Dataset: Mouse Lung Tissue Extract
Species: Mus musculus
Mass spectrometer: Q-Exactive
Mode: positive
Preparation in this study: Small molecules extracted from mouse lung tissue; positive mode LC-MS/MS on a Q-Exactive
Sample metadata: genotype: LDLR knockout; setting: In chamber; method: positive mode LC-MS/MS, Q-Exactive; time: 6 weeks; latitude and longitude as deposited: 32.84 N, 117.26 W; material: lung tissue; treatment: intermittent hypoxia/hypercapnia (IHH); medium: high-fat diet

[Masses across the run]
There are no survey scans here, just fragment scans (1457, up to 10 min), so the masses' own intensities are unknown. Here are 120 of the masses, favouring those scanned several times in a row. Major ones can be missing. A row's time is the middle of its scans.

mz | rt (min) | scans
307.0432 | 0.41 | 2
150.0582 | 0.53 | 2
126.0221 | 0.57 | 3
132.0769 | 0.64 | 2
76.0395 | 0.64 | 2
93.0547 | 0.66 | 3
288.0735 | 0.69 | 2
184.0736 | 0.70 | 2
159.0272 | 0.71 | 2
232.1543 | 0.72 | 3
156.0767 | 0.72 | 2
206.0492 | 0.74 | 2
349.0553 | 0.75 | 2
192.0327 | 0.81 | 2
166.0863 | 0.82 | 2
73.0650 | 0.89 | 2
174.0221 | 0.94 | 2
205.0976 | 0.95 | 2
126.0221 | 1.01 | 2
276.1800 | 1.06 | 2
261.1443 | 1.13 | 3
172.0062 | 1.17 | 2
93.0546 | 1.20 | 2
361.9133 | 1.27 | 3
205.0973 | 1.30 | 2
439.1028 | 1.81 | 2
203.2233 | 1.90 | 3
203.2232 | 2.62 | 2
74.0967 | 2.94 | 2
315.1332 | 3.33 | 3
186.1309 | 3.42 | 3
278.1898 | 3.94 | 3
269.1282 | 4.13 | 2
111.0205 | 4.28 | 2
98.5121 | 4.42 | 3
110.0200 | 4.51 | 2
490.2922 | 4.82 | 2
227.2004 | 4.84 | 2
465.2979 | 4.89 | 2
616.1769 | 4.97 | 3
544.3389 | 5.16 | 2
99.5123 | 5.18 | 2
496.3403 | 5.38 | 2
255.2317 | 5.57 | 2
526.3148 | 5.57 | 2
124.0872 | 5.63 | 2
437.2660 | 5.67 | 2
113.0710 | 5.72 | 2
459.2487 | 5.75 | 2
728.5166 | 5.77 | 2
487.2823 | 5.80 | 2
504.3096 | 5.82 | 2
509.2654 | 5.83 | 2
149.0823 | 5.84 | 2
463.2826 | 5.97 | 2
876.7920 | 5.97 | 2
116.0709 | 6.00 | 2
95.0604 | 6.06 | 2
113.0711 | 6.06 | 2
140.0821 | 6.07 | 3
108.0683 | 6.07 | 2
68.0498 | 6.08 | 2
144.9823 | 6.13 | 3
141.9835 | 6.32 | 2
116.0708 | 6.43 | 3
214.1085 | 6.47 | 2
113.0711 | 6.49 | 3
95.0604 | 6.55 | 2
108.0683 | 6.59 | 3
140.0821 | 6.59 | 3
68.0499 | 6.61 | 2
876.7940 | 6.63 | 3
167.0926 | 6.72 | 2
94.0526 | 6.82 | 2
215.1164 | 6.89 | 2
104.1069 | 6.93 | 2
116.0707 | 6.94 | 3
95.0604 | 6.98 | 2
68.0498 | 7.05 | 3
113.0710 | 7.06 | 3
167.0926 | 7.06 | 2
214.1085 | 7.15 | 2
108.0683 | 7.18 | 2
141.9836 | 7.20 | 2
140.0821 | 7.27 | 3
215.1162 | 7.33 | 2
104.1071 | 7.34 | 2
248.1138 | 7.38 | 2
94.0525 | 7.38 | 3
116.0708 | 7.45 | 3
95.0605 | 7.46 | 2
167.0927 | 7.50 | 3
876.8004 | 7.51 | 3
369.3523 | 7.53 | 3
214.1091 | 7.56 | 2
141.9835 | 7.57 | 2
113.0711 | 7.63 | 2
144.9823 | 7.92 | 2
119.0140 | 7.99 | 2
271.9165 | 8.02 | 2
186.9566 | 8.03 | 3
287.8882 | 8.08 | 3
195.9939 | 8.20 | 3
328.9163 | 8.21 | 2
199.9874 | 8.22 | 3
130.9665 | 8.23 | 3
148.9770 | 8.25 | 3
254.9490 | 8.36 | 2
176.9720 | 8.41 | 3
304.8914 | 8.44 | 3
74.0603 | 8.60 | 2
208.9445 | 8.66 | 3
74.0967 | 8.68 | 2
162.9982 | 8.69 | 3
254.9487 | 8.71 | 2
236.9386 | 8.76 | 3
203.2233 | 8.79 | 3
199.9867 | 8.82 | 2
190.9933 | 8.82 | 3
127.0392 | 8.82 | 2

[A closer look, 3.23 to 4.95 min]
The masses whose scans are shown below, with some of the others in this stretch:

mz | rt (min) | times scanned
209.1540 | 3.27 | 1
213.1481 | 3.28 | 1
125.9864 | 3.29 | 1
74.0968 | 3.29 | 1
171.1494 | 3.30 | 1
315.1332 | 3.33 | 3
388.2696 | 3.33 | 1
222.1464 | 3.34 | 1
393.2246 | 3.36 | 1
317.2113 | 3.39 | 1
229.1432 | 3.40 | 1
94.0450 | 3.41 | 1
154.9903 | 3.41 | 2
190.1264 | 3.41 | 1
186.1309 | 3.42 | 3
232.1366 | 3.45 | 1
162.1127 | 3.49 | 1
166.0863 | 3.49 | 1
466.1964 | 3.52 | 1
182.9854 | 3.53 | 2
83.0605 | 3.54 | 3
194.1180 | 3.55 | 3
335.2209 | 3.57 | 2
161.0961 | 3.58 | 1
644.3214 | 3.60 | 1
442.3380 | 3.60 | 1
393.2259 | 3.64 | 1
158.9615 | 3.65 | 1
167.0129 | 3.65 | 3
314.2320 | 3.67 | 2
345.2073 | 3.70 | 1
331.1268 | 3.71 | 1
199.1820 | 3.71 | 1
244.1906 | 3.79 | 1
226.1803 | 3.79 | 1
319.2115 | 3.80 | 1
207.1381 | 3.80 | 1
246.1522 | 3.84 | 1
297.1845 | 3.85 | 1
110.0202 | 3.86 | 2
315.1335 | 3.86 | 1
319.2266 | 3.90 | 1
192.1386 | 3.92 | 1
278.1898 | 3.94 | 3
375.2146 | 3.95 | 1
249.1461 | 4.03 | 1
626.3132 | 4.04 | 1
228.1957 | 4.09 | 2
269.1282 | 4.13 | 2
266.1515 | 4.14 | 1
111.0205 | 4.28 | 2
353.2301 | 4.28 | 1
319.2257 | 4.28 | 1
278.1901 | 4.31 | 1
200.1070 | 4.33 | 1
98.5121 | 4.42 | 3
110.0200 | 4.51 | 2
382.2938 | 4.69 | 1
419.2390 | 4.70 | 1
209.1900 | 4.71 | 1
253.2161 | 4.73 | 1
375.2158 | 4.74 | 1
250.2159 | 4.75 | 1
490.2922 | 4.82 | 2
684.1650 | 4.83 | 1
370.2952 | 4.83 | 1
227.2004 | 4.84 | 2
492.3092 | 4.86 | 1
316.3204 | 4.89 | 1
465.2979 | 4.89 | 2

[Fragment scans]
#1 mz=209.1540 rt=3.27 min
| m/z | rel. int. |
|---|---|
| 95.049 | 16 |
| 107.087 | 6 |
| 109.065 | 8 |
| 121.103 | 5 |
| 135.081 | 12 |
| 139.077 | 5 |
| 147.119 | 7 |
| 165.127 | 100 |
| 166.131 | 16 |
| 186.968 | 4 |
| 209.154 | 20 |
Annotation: The ion is C13H21O2+. (p = 0.99).
Peak formulas, by exact mass: 209.154: C13H21O2+ (precursor); 165.127: C11H17O+ (loss of C2H4O); 135.081: C9H11O+ (loss of C4H10O); 109.065: C7H9O+ (loss of C6H12O); 107.087: C8H11+ (loss of C5H10O2); 95.049: C6H7O+ (loss of C7H14O)

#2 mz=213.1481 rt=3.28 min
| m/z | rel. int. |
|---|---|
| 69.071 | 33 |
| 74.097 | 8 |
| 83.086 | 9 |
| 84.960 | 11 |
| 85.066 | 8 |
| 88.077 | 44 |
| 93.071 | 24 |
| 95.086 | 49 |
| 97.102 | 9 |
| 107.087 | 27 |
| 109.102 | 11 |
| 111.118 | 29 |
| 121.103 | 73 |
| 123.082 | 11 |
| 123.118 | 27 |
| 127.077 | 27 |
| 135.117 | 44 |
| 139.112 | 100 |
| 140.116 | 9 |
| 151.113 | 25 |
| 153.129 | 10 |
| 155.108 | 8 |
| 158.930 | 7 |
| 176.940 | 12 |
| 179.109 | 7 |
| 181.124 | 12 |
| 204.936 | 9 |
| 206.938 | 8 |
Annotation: The ion is C12H21O3+. (p = 1.00).
Peak formulas, by exact mass: 139.112: C9H15O+ (loss of C3H6O2); 135.117: C10H15+ (loss of C2H6O3); 123.082: C8H11O+ (loss of C4H10O2); 111.118: C8H15+ (loss of C4H6O3); 109.102: C8H13+ (loss of C4H8O3); 107.087: C8H11+ (loss of C4H10O3); 97.102: C7H13+ (loss of C5H8O3); 95.086: C7H11+ (loss of C5H10O3); 93.071: C7H9+ (loss of C5H12O3); 85.066: C5H9O+ (loss of C7H12O2); 83.086: C6H11+ (loss of C6H10O3); 69.071: C5H9+ (loss of C7H12O3)

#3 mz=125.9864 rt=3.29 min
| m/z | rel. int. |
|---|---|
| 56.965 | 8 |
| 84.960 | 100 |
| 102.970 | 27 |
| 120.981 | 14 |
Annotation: Probably not a sample metabolite as such: calcium adduct ion, CaC3H4NO2+. (p = 0.65)

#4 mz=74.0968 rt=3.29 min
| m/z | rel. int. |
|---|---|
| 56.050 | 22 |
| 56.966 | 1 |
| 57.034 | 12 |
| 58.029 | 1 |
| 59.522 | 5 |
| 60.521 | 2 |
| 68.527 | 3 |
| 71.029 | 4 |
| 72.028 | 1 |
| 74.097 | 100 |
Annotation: Tentative composition C4H12N+. This scan alone may not settle the call.

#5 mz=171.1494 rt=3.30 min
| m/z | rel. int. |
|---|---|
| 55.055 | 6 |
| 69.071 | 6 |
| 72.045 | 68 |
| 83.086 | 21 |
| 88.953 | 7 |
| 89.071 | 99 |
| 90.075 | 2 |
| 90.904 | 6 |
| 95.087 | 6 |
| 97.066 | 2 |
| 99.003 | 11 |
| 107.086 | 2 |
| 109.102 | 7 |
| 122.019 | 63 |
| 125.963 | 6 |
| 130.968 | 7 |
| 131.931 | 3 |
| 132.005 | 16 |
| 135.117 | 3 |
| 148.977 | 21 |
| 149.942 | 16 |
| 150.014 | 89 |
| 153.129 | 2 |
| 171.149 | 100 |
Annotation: The ion is C9H19N2O+. This scan alone may not settle the call.

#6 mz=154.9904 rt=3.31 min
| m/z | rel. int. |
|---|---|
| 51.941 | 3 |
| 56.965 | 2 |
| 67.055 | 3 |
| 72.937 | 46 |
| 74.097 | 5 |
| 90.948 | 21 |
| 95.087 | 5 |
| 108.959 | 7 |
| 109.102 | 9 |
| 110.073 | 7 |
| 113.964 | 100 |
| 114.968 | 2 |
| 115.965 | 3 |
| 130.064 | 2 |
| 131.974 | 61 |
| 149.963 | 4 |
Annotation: Likely inorganic or metal-containing ion. (p = 0.80)

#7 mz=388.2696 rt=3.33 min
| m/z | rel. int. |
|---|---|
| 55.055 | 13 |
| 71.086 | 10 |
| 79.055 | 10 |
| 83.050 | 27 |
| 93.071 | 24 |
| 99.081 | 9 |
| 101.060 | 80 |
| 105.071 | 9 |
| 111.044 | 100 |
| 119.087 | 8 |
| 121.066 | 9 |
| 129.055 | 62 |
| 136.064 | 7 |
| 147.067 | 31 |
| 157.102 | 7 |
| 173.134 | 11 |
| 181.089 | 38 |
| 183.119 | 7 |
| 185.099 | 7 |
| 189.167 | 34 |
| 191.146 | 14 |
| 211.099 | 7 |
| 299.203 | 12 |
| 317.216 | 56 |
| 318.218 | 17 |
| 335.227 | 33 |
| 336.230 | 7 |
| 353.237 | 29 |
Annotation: The ion is C20H38NO6+. (p = 1.00).
Peak formulas, by exact mass: 299.203: C20H27O2+; 181.089: C13H11N+•; 173.134: C13H17+; 157.102: C12H13+; 129.055: C6H9O3+; 121.066: C8H9O+; 119.087: C9H11+; 111.044: C6H7O2+; 105.071: C8H9+; 101.060: C5H9O2+; 99.081: C6H11O+; 93.071: C7H9+; 83.050: C5H7O+; 79.055: C6H7+; 71.086: C5H11+; 55.055: C4H7+

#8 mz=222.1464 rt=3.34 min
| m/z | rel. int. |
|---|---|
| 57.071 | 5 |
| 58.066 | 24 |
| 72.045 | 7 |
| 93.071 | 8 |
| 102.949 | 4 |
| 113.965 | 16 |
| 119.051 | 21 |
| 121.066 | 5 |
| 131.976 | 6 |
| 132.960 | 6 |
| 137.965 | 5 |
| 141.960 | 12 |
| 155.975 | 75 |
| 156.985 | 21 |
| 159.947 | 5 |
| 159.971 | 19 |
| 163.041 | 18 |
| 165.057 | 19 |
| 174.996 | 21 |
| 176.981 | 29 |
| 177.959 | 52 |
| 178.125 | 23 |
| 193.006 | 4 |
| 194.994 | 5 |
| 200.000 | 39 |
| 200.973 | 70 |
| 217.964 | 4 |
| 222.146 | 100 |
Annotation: The ion is C11H21NNaO2+. Another ion of the same compound would help confirm this. Much of the strong signal is not assigned to this ion.

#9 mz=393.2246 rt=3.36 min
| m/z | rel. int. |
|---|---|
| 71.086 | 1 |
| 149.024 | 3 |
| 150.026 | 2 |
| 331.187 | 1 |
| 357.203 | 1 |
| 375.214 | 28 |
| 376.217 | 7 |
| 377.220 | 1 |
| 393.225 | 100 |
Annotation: Tentatively 6-keto-PGF1a, CCCCCC(O)C=CC1C(O)CC(O)C1CC(=O)CCCCC(=O)O (C20H34O6, [M+Na]+). (p = 0.64). Likely class: Fatty Acyls.
Possible structures for C20H34O6 [M+Na]+ (probability): 6-keto-PGF1a, CCCCCC(O)C=CC1C(O)CC(O)C1CC(=O)CCCCC(=O)O (0.64); TXB2, CCCCCC(O)C=CC1OC(O)CC(O)C1CC=CCCCC(=O)O (0.12); 19R-Hydroxy-PGE1, CC(O)CCCC(O)C=CC1C(O)CC(=O)C1CCCCCCC(=O)O (0.06); not listed (0.18)
Peak formulas, by exact mass: 393.225: C20H34NaO6+ (precursor); 375.214: C20H32NaO5+ (loss of H2O); 149.024: C8H5O3+

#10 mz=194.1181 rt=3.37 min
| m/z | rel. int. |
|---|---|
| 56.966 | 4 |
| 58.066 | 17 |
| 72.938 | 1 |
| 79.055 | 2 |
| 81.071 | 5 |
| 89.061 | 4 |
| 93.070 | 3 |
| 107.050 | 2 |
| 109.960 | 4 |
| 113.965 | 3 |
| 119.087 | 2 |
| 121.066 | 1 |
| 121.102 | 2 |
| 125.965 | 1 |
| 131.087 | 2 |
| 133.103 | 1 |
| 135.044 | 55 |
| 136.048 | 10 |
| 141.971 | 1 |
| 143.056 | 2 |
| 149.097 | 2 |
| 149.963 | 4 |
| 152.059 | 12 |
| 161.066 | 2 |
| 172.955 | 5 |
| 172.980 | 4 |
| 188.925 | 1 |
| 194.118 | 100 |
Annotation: C11H16NO2+; most likely C11H15NO2 as [M+H]+. No structure assigned. (p = 0.84).
Peak formulas, by exact mass: 194.118: C11H16NO2+ (precursor); 135.044: C8H7O2+ (loss of C3H9N); 107.050: C7H7O+ (loss of C4H9NO); 93.070: C7H9+ (loss of C4H7NO2); 81.071: C6H9+ (loss of C5H7NO2); 58.066: C3H8N+ (loss of C8H8O2)

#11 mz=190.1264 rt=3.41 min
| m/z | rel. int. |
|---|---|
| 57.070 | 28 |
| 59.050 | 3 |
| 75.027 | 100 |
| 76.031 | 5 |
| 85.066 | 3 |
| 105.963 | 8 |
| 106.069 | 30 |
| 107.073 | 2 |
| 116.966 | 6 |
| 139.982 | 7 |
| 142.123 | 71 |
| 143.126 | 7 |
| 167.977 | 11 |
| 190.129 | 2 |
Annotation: C9H20NOS+; most likely C9H19NOS as [M+H]+. No structure assigned. (p = 0.99).
Peak formulas, by exact mass: 142.123: C8H16NO+ (loss of CH4S); 106.069: C4H12NS+ (loss of C5H8O); 75.027: C3H7S+ (loss of C6H13NO); 57.070: C4H9+ (loss of C5H11NOS)

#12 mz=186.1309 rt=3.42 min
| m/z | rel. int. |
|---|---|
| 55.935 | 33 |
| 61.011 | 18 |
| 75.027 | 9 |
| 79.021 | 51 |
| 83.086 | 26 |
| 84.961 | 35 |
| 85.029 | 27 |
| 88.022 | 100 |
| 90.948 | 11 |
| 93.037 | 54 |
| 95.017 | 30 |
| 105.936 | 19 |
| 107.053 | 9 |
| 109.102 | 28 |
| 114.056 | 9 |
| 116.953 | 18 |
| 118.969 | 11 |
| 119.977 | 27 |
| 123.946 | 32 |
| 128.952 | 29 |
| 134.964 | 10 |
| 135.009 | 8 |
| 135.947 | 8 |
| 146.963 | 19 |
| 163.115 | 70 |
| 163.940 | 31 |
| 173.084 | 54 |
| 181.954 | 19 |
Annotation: Tentative composition C10H20NS+. Much of the strong signal is not assigned to this ion.

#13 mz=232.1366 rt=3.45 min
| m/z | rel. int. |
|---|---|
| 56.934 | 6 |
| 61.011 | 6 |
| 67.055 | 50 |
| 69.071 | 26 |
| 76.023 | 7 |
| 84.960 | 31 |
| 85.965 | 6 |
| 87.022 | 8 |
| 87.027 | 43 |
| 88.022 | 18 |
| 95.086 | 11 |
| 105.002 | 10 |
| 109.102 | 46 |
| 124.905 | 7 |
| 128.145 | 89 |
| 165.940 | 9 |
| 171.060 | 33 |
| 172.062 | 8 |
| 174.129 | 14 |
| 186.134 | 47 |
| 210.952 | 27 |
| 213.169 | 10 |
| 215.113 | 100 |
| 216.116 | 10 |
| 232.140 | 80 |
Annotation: The ion is C11H22NO2S+. This scan alone may not settle the call.

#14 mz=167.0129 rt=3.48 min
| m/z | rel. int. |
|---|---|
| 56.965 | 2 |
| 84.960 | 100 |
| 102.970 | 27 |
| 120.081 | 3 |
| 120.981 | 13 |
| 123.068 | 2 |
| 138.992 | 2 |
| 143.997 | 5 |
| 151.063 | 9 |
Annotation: Likely inorganic or metal-containing ion. (p = 0.80)

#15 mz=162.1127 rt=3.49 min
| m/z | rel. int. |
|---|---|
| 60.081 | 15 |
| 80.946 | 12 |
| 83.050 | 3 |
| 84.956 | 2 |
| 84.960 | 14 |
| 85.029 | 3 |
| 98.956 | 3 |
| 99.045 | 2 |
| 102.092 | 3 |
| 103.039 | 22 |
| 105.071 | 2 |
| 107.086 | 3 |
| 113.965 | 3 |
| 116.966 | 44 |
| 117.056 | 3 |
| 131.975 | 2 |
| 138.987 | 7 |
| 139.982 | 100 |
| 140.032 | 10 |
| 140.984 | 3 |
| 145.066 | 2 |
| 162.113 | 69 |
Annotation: The ion is C7H16NO3+. Much of the strong signal is not assigned to this ion.

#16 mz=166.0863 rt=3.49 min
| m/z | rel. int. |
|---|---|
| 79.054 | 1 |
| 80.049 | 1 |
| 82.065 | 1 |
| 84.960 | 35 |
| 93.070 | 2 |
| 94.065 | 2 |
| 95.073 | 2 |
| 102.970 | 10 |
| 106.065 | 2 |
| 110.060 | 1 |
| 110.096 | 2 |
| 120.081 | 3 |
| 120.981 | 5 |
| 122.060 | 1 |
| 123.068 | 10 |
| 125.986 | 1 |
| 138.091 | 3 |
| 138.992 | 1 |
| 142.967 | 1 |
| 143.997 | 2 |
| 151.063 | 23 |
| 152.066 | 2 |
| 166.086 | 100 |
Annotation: C9H12NO2+; most likely C9H11NO2 as [M+H]+. No structure assigned.

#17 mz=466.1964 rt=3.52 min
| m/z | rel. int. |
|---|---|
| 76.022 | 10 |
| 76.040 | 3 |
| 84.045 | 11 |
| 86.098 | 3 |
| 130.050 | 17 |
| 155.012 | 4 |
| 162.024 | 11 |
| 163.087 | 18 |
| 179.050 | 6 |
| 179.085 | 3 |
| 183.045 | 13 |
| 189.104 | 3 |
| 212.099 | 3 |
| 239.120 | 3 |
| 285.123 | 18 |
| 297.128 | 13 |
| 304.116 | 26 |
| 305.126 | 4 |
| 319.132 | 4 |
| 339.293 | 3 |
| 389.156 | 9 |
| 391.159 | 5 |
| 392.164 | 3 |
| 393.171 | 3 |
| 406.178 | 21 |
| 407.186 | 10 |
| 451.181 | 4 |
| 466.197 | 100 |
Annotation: C25H28N3O6+; most likely C25H27N3O6 as [M+H]+. No structure assigned. (p = 0.89).
Possible structures for C25H27N3O6 [M+H]+ (probability): Uroerythrin, C=CC1=C(C)C(=O)N=C1C=c1[nH]c(=Cc2[nH]c(O)c(C)c2CCC(=O)O)c(CCC(=O)O)c1C (0.28); C=CC1=C(C)C(=Cc2[nH]c(C=C3NC(=O)C(C)=C3CCC(=O)O)c(CCC(=O)O)c2C)NC1=O (0.25); not listed (0.47)
Peak formulas, by exact mass: 466.197: C25H28N3O6+ (precursor); 406.178: C23H24N3O4+ (loss of C2H4O2); 393.171: C24H25O5+ (loss of CH3N3O); 392.164: C22H22N3O4+ (loss of C3H6O2); 389.156: C19H23N3O6+•; 305.126: C16H19NO5+•; 304.116: C16H18NO5+ (loss of C9H10N2O); 297.128: C22H17O+ (loss of C3H11N3O5); 285.123: C16H17N2O3+ (loss of C9H11NO3); 183.045: C12H7O2+; 179.085: C14H11+; 179.050: C13H7O+; 163.087: C9H11N2O+; 130.050: C5H8NO3+; 86.098: C5H12N+; 84.045: C4H6NO+; 76.040: C2H6NO2+

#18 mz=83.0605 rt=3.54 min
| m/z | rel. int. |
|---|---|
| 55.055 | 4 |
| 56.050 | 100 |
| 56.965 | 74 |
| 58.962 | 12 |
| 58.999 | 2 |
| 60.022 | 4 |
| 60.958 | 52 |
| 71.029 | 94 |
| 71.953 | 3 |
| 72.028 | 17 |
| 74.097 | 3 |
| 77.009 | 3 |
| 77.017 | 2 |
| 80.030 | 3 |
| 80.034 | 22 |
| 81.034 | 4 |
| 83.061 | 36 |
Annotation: Tentative composition C4H7N2+. This spectrum alone may not be enough to confirm it. Much of the strong signal is not assigned to this ion.

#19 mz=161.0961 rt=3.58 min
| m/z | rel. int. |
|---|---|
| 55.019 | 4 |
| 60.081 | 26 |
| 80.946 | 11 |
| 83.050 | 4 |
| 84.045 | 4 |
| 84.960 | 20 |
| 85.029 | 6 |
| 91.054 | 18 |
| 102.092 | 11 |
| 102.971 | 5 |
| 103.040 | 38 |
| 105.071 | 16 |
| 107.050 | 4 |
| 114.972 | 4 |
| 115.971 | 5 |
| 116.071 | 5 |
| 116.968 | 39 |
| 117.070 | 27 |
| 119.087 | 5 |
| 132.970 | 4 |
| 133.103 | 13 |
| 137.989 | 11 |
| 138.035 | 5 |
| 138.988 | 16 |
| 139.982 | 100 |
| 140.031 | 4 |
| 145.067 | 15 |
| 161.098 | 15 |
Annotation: Tentative composition C11H13O+. May be an in-source fragment. Much of the strong signal is not assigned to this ion.

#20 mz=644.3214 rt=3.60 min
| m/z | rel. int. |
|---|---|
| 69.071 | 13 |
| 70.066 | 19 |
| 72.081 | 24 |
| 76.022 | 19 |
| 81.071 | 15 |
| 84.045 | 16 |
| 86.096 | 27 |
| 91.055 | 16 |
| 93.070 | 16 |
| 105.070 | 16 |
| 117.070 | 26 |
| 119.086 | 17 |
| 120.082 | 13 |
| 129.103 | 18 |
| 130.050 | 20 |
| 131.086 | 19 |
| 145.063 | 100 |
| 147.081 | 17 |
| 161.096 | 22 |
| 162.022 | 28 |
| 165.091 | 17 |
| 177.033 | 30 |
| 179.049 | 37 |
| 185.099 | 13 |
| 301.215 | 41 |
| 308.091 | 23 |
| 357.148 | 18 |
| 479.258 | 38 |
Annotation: C30H50N3O10S+; most likely C30H49N3O10S as [M+H]+. No structure assigned. (p = 0.88). Likely class: Carboxylic acids and derivatives.
Possible structures for C30H49N3O10S [M+H]+ (probability): CCCCCC=CCC(O)C(C=CC(O)CC=CCCCC(=O)O)SCC(NC(=O)CCC(N)C(=O)O)C(=O)NCC(=O)O (0.42); hepoxilin A3-C (14R), CCCCCC(O)C(C=CC(O)CC=CCC=CCCCC(=O)O)SCC(NC(=O)CCC(N)C(=O)O)C(=O)NCC(=O)O (0.04); S-(Prostaglanding A1)-glutathione, CCCCCC(O)C=CC1C(SCC(NC(=O)CCC(N)C(=O)O)C(=O)NCC(=O)O)CC(=O)C1CCCCCCC(=O)O (0.04); 11,12-dihydro-(12R)-hydroxyleukotriene C4, CCCCCC=CCC(O)CC=CC=CC(SCC(NC(=O)CCC(N)C(=O)O)C(=O)NCC(=O)O)C(O)CCCC(=O)O (0.04); not listed (0.46)
Peak formulas, by exact mass: 357.148: C16H25N2O5S+; 185.099: C10H17OS+; 165.091: C10H13O2+; 162.022: C5H8NO3S+; 161.096: C11H13O+; 147.081: C10H11O+; 145.063: C8H7N3+•; 131.086: C10H11+; 130.050: C5H8NO3+; 129.103: C6H13N2O+; 119.086: C9H11+; 117.070: C9H9+; 105.070: C8H9+; 93.070: C7H9+; 91.055: C7H7+; 86.096: C5H12N+; 84.045: C4H6NO+; 81.071: C6H9+; 76.022: C2H6NS+; 72.081: C4H10N+; 70.066: C4H8N+; 69.071: C5H9+

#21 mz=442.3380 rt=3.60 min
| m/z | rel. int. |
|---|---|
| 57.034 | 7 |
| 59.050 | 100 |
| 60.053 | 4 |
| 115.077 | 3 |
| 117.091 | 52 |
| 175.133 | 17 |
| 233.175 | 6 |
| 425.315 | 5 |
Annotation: Likely PPG (7), CC(O)COC(C)COC(C)COC(C)COC(C)COC(C)COC(C)CO (C21H44O8, [M+NH4]+). (p = 0.86).
Possible structures for C21H44O8 [M+NH4]+ (probability): PPG (7), CC(O)COC(C)COC(C)COC(C)COC(C)COC(C)COC(C)CO (0.86); CC(O)COCC(C)OCC(C)OCC(C)OCC(C)OCC(C)OCC(C)O (0.03); not listed (0.11)
Peak formulas, by exact mass: 233.175: C12H25O4+; 175.133: C9H19O3+; 117.091: C6H13O2+; 59.050: C3H7O+; 57.034: C3H5O+

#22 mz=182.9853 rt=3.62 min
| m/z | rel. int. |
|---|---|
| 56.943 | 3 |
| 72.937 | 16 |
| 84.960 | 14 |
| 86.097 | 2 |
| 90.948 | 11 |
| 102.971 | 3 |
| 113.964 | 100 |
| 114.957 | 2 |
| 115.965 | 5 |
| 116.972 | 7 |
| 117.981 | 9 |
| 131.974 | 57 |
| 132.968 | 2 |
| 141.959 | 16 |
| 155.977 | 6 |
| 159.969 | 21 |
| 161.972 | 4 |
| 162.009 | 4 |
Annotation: Likely inorganic or metal-containing ion. (p = 0.80)

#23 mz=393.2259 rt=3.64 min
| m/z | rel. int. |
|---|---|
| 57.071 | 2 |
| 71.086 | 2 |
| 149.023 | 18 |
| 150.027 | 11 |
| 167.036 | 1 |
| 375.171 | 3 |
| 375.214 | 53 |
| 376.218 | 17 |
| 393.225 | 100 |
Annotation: Tentative composition C20H34NaO6+. (p = 0.75).
Peak formulas, by exact mass: 393.225: C20H34NaO6+ (precursor); 375.214: C20H32NaO5+ (loss of H2O); 149.023: C8H5O3+

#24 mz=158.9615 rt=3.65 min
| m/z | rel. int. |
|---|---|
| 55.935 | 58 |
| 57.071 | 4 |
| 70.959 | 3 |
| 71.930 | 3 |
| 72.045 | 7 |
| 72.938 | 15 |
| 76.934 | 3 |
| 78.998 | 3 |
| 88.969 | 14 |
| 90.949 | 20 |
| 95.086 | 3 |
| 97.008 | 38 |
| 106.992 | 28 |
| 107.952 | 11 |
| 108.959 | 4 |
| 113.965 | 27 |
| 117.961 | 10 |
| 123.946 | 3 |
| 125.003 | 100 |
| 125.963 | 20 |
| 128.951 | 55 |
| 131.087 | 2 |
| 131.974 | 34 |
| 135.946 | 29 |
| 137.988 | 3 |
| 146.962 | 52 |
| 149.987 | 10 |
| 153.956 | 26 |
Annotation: Likely salt cluster ion. (p = 0.80)

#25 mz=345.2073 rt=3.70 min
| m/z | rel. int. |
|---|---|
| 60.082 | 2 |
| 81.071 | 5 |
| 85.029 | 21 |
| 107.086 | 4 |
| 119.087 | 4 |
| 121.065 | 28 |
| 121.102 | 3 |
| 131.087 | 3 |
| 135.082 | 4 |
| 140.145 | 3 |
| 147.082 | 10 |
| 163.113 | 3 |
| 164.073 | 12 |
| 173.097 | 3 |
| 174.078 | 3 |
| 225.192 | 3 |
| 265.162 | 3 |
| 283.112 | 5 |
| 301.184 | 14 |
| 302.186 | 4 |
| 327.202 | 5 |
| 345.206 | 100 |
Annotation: C21H29O4+; most likely C21H28O4 as [M+H]+. No structure assigned. (p = 0.95). Likely class: Steroids and steroid derivatives.
Possible structures for C21H28O4 [M+H]+ (probability): 21-Deoxycortisone, CC(=O)C1(O)CCC2C3CCC4=CC(=O)CCC4(C)C3C(=O)CC21C (0.21); 21-hydroxypregn-4-ene-3,11,20-trione, CC12CCC(=O)C=C1CCC1C2C(=O)CC2(C)C(C(=O)CO)CCC12 (0.21); CC(=O)C12OC1CC1C3CCC4=CC(=O)CCC4(C)C3C(O)CC12C (0.08); CC(O)C1(O)C(=O)CC2C3CCC4=CC(=O)C=CC4(C)C3CCC21C (0.07); CC1CC2C3CCC4=CC(=O)C=CC4(C)C3CCC2(C)C1C(=O)OO (0.07); not listed (0.36)
Peak formulas, by exact mass: 345.206: C21H29O4+ (precursor); 173.097: C12H13O+ (loss of C9H16O3); 163.113: C11H15O+ (loss of C10H14O3); 135.082: C9H11O+; 131.087: C10H11+; 121.102: C9H13+; 121.065: C8H9O+; 107.086: C8H11+; 85.029: C4H5O2+; 81.071: C6H9+

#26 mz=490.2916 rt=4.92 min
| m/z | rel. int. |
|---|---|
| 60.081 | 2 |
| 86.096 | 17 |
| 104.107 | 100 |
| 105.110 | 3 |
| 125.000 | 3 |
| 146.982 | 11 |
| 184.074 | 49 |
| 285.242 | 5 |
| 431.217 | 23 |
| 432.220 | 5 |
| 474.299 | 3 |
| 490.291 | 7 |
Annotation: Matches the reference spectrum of LPC 14:0: C22H46NO7P, ion [M+Na]+.
Peak formulas, by exact mass: 490.291: C22H46NNaO7P+ (precursor); 431.217: C19H37NaO7P+ (loss of C3H9N); 285.242: C17H33O3+; 146.982: C2H5NaO4P+; 104.107: C5H14NO+; 86.096: C5H12N+; 60.081: C3H10N+

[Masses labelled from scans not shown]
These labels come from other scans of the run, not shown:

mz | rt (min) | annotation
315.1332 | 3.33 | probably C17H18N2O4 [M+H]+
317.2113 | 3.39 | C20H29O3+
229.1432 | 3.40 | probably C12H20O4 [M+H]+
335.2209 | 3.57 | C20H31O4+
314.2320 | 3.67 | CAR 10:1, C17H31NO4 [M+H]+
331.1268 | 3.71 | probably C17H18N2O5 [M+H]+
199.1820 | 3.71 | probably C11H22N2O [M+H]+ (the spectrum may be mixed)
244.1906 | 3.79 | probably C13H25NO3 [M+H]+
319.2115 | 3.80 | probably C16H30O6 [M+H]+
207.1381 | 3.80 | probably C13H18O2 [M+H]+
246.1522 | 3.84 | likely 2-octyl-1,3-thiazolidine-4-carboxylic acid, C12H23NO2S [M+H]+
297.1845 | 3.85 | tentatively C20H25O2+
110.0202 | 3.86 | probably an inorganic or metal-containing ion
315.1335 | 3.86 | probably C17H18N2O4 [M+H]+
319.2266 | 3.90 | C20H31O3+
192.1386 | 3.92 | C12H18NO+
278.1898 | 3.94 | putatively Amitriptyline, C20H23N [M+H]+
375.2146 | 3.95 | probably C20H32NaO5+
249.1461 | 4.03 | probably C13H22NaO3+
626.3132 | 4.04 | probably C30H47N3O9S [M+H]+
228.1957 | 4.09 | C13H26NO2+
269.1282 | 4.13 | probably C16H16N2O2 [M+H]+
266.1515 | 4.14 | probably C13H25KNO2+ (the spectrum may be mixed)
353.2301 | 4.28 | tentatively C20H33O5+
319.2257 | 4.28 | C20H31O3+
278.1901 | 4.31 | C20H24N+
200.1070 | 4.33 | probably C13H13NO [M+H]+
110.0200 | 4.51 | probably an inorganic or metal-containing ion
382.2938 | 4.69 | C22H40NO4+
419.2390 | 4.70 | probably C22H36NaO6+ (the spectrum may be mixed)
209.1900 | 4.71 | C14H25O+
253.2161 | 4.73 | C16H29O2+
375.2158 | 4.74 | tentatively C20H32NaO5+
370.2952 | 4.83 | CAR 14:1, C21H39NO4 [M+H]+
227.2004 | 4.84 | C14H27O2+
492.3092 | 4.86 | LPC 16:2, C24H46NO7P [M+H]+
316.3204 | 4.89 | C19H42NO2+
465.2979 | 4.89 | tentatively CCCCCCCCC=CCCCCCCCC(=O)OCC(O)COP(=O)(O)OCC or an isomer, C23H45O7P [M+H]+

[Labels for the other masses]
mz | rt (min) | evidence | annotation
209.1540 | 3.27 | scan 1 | C13H21O2+
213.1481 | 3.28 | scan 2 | C12H21O3+
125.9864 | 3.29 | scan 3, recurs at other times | probably a calcium adduct ion (perhaps background, or a peak's tail)
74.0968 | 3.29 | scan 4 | tentatively C4H12N+
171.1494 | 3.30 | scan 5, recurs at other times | probably C9H19N2O+ (perhaps background, or a peak's tail)
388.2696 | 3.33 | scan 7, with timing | probably [M+NH4]+ of the molecule that gives 393.2246 (tentatively 6-keto-PGF1a)
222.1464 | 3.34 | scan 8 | probably C11H21NNaO2+ (the spectrum may be mixed)
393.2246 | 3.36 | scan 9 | tentatively 6-keto-PGF1a, C20H34O6 [M+Na]+
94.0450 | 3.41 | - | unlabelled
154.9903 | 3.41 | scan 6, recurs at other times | probably an inorganic or metal-containing ion (perhaps background, or a peak's tail)
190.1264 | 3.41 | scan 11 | probably C9H19NOS [M+H]+
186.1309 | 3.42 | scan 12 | tentatively C10H20NS+ (the spectrum may be mixed)
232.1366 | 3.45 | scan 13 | probably C11H22NO2S+
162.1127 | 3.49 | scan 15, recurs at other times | probably C7H16NO3+ (the spectrum may be mixed) (perhaps background, or a peak's tail)
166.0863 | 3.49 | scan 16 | probably C9H11NO2 [M+H]+
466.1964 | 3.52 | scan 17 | probably C25H27N3O6 [M+H]+
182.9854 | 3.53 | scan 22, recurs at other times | probably an inorganic or metal-containing ion (perhaps background, or a peak's tail)
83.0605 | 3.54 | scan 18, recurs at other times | tentatively C4H7N2+ (the spectrum may be mixed) (perhaps background, or a peak's tail)
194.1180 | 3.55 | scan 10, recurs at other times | probably C11H15NO2 [M+H]+ (perhaps background, or a peak's tail)
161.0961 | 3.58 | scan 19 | tentatively C11H13O+ (the spectrum may be mixed)
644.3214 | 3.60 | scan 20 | probably C30H49N3O10S [M+H]+
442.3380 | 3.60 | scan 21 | likely PPG (7), C21H44O8 [M+NH4]+, usually a lab contaminant
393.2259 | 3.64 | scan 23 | tentatively C20H34NaO6+
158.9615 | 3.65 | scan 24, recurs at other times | probably a salt cluster ion (perhaps background, or a peak's tail)
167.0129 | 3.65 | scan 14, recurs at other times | probably an inorganic or metal-containing ion (perhaps background, or a peak's tail)
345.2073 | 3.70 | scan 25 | probably C21H28O4 [M+H]+
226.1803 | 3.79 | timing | probably [M+H-H2O]+ of the molecule that gives 244.1906 (C13H25NO3)
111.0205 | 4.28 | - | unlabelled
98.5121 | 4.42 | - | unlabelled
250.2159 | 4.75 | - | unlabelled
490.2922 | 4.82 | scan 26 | putatively LPC 14:0, C22H46NO7P [M+Na]+
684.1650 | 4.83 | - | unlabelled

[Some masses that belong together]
- At 3.36 min, 2 masses probably come from one molecule, tentatively 6-keto-PGF1a (C20H34O6): 393.2246 [M+Na]+ and 388.2696 [M+NH4]+.
- At 3.79 min, 2 masses probably come from one molecule, C13H25NO3: 244.1906 [M+H]+ and 226.1803 [M+H-H2O]+.